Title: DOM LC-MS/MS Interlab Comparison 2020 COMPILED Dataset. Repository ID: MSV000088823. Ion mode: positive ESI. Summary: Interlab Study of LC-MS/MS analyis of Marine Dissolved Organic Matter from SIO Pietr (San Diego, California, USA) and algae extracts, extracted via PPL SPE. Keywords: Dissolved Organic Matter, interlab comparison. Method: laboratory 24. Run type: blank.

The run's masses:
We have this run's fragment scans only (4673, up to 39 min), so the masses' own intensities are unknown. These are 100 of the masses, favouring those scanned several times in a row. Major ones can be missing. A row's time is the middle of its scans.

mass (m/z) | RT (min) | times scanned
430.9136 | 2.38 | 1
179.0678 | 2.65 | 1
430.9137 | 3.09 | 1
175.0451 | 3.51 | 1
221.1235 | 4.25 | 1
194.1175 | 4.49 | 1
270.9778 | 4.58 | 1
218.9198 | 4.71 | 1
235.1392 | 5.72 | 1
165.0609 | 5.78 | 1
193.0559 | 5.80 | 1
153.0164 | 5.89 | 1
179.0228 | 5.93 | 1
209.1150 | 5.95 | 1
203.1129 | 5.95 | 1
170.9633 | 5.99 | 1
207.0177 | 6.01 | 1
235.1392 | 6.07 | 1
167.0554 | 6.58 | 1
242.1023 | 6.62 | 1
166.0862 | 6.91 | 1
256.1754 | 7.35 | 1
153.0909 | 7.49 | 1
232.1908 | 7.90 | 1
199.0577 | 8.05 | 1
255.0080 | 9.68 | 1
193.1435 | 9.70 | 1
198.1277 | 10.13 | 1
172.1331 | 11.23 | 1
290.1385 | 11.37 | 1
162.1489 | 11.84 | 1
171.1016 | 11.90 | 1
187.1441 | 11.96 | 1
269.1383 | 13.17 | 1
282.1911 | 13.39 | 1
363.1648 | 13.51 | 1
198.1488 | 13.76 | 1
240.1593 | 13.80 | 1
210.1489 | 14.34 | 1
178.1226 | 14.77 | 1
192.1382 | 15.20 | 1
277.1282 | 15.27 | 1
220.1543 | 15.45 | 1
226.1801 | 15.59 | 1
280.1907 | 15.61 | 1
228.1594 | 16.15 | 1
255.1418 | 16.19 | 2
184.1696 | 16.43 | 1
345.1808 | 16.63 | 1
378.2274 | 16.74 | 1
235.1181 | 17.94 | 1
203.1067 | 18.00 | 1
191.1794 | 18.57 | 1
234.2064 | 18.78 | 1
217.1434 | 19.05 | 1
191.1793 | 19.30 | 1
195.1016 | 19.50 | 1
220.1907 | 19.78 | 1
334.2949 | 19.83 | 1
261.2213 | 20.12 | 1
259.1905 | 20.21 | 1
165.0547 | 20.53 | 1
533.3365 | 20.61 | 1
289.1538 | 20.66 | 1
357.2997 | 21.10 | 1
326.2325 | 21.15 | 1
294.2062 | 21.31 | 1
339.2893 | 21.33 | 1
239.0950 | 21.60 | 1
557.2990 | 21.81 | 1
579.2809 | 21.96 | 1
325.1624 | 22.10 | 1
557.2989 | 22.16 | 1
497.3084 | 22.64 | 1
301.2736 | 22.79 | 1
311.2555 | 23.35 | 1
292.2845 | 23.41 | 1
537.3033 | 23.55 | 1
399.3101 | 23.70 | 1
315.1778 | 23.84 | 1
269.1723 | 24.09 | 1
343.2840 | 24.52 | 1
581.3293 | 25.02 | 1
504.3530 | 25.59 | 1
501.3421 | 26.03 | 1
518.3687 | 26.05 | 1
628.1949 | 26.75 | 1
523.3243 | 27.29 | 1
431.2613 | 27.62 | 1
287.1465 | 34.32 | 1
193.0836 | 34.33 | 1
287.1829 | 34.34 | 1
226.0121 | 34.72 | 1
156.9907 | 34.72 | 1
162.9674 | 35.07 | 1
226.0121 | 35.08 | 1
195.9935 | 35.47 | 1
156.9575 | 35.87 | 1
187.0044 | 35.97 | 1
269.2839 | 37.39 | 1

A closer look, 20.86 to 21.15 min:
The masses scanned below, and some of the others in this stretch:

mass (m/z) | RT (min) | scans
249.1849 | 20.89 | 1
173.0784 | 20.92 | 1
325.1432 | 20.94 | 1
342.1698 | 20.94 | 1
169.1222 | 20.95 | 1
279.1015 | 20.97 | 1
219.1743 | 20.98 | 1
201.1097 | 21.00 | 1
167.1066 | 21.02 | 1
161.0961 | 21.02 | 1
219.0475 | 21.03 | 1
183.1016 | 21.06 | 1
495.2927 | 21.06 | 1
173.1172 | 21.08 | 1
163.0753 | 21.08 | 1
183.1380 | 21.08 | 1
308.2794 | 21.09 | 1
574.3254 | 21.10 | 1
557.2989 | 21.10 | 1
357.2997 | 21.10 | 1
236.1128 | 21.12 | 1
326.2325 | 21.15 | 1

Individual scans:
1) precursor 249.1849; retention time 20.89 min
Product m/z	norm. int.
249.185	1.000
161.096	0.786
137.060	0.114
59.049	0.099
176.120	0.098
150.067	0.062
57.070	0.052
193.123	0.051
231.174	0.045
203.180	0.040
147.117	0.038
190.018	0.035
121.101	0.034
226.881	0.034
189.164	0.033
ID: Ion formula C16H25O2+; adduct and structure open.

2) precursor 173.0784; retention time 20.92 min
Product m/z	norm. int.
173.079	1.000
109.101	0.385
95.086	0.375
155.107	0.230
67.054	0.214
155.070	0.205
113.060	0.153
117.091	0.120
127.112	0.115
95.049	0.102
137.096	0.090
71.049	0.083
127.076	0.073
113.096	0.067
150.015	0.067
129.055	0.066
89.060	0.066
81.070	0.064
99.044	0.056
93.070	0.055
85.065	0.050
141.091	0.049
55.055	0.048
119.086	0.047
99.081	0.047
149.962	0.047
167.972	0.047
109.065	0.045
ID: C6H14NaO4+; most likely C6H14O4 as [M+Na]+. No structure assigned.

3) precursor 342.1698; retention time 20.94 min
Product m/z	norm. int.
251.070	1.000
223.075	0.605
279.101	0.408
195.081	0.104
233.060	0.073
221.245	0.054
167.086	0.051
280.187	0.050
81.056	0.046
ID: C20H24NO4+; most likely C20H20O4 as [M+NH4]+. No structure assigned.

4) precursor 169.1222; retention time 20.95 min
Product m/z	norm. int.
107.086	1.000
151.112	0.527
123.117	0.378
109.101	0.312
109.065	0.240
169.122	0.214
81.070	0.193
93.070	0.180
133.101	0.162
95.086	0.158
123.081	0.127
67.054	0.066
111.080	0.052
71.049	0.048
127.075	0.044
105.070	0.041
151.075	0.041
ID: C10H17O2+; most likely C10H16O2 as [M+H]+. No structure assigned.

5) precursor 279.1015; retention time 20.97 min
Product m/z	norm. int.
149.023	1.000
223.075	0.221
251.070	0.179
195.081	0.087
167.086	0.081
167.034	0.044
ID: Ion formula C18H15O3+; adduct and structure open.

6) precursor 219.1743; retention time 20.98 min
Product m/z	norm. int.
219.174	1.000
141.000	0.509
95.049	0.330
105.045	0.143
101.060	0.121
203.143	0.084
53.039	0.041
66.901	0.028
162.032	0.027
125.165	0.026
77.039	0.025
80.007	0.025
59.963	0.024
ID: Tentative composition C15H23O+.

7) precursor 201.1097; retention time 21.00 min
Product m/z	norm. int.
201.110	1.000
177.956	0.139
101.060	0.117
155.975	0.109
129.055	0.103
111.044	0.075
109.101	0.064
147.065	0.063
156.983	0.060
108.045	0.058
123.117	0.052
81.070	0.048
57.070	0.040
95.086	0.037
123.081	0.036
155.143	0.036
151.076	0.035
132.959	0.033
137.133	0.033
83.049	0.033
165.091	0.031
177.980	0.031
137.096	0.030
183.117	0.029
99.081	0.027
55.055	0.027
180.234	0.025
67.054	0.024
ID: The ion at 101.060 would be the monomer if this is a proton-bound dimer. Fragments with one fitting formula: 129.055 C6H9O3+, 57.070 C4H9+. No confident formula. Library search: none.

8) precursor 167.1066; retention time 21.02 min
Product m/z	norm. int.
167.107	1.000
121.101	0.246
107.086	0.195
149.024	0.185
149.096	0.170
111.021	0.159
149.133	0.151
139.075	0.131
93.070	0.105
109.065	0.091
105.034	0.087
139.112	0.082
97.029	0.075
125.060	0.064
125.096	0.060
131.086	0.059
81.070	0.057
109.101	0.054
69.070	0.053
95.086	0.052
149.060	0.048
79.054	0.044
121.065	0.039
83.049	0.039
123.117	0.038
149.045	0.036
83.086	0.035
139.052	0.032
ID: Losses from the precursor: H2O to 149.096, C2H4 to 139.075, CH2O2 to 121.101, C2H4O2 to 107.086. C10H15O2+; most likely C10H14O2 as [M+H]+. No structure assigned.

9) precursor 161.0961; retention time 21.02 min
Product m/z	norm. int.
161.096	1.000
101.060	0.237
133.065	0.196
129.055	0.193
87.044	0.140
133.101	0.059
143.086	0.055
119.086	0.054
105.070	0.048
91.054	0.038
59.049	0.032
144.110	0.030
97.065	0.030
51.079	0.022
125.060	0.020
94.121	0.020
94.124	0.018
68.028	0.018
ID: Losses from the precursor: H2O to 143.086, CO to 133.101, C2H4 to 133.065, C2H2O to 119.086. Ion formula C11H13O+; adduct and structure open.

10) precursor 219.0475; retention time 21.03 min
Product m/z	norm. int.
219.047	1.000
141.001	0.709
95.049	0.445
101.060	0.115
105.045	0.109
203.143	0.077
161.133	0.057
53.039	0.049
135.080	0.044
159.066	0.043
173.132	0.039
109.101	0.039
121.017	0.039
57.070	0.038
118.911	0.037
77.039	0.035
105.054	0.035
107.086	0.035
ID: Losses from the precursor: C6H6 to 141.001. [M+H]+ of C12H10O2S, probably Diphenylsulfone, O=S(=O)(c1ccccc1)c1ccccc1. Class: Benzene and substituted derivatives.
Structure candidates for C12H10O2S [M+H]+, most likely first: 0.86 Diphenylsulfone, O=S(=O)(c1ccccc1)c1ccccc1; 0.14 other

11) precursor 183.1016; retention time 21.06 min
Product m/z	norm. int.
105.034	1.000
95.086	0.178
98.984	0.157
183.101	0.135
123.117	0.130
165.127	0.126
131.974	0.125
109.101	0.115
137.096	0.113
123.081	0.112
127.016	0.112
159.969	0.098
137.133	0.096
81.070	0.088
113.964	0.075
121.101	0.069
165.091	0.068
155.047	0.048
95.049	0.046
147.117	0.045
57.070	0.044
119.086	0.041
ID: Losses from the precursor: CH2O2 to 137.096, C2H4O2 to 123.081, C2H2O3 to 109.101. C10H15O3+; most likely C10H14O3 as [M+H]+. No structure assigned.

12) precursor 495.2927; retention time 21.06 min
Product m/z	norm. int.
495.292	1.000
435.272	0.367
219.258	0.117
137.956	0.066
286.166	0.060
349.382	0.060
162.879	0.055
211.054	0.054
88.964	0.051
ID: Losses from the precursor: C2H4O2 to 435.272. Tentative composition C25H44NaO8+.

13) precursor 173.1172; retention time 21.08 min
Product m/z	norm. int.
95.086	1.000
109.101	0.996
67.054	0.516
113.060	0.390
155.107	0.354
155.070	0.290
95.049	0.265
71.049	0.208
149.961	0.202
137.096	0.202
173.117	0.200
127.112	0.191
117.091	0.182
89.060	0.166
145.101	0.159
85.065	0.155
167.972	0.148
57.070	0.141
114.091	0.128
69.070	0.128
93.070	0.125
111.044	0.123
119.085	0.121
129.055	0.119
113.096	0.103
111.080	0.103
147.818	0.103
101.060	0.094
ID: C9H17O3+; most likely C9H16O3 as [M+H]+. No structure assigned.

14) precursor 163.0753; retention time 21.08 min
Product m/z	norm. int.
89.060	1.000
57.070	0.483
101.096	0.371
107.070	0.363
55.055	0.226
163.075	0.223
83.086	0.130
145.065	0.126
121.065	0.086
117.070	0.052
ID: Losses from the precursor: H2O to 145.065. Ion formula C10H11O2+; adduct and structure open.

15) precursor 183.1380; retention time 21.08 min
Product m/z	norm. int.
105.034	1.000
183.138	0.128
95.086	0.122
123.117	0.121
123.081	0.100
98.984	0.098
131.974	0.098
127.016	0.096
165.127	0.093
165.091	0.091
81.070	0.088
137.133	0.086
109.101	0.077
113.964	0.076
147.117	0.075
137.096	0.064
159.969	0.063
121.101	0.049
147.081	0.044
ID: Losses from the precursor: C2H4O2 to 123.117. C11H19O2+; most likely C11H18O2 as [M+H]+. No structure assigned.

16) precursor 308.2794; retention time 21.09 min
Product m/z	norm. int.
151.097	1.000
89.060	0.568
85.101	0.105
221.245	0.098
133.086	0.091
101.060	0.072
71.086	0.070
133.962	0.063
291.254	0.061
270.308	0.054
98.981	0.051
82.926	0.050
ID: C16H38NO4+; most likely C16H34O4 as [M+NH4]+. No structure assigned. Class: Organooxygen compounds.
Structure candidates for C16H34O4 [M+NH4]+, most likely first: 0.17 2-[2-(2-decoxyethoxy)ethoxy]ethanol, CCCCCCCCCCOCCOCCOCCO; 0.13 2-[2-(2-decan-2-yloxyethoxy)ethoxy]ethanol, CCCCCCCCC(C)OCCOCCOCCO; 0.04 2-[2-(2-decan-3-yloxyethoxy)ethoxy]ethanol, CCCCCCCC(CC)OCCOCCOCCO; 0.66 other

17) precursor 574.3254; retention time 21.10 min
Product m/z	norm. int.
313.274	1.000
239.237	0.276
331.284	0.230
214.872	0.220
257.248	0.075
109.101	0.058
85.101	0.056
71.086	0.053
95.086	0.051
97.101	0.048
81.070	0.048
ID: A weak lead: SQMG 16:0, C25H48O11S, [M+NH4]+.

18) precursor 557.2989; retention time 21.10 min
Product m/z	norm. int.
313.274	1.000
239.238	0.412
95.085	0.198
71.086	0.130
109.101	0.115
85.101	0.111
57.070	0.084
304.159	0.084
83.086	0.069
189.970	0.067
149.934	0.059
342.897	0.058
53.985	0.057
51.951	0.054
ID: C25H49O11S+; most likely C25H48O11S as [M+H]+. No structure assigned. Class: Glycerolipids.

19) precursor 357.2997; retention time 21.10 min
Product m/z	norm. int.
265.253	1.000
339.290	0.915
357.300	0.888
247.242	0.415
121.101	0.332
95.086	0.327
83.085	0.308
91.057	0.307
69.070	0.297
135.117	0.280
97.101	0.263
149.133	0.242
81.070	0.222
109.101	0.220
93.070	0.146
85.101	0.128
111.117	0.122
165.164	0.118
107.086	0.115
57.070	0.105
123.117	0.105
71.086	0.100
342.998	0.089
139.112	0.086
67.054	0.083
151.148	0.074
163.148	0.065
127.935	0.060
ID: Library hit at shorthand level: MG 18:1 | C21H40O4 | [M+H]+.

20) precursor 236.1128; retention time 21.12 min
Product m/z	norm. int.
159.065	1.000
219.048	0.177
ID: [M+NH4]+ of C9H14O6, probably triacetin, CC(=O)OCC(COC(C)=O)OC(C)=O. A better scan would help confirm this.
Structure candidates for C9H14O6 [M+NH4]+, most likely first: 0.73 triacetin, CC(=O)OCC(COC(C)=O)OC(C)=O; 0.07 1,1-diacetyloxypropan-2-yl acetate, CC(=O)OC(C)C(OC(C)=O)OC(C)=O; 0.20 other

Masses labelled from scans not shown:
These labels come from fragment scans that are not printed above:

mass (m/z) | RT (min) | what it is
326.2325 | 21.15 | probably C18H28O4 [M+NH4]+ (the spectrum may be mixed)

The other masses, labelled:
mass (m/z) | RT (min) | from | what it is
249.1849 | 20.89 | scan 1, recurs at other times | C16H25O2+ (perhaps background, or a peak's tail)
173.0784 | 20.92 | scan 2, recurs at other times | probably C6H14O4 [M+Na]+ (perhaps background, or a peak's tail)
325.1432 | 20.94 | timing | probably [M+H]+ of the molecule that gives 342.1698 (C20H20O4)
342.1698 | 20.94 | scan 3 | probably C20H20O4 [M+NH4]+
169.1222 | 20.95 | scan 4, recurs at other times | probably C10H16O2 [M+H]+ (perhaps background, or a peak's tail)
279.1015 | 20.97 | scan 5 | C18H15O3+
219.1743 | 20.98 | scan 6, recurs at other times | tentatively C15H23O+ (perhaps background, or a peak's tail)
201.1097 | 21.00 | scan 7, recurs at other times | unassigned (perhaps background, or a peak's tail)
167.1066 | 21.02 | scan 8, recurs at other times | probably C10H14O2 [M+H]+ (perhaps background, or a peak's tail)
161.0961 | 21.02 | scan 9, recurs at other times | probably C11H13O+ (perhaps background, or a peak's tail)
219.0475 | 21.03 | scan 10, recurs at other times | likely Diphenylsulfone, C12H10O2S [M+H]+, usually a lab contaminant (perhaps background, or a peak's tail)
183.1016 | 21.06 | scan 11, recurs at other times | probably C10H14O3 [M+H]+ (perhaps background, or a peak's tail)
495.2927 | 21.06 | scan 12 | tentatively C25H44NaO8+
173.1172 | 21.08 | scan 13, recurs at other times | probably C9H16O3 [M+H]+ (perhaps background, or a peak's tail)
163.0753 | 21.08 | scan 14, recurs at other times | probably C10H11O2+ (perhaps background, or a peak's tail)
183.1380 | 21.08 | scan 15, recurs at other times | probably C11H18O2 [M+H]+ (perhaps background, or a peak's tail)
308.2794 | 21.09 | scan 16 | probably C16H34O4 [M+NH4]+
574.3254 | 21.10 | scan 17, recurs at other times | tentatively SQMG 16:0, C25H48O11S [M+NH4]+ (perhaps background, or a peak's tail)
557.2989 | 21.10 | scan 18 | probably C25H48O11S [M+H]+
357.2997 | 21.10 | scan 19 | putatively MG 18:1, C21H40O4 [M+H]+
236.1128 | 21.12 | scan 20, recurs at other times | likely triacetin, C9H14O6 [M+NH4]+ (perhaps background, or a peak's tail)

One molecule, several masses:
- At 20.94 min, 2 masses probably come from one molecule, C20H20O4: 342.1698 [M+NH4]+ and 325.1432 [M+H]+.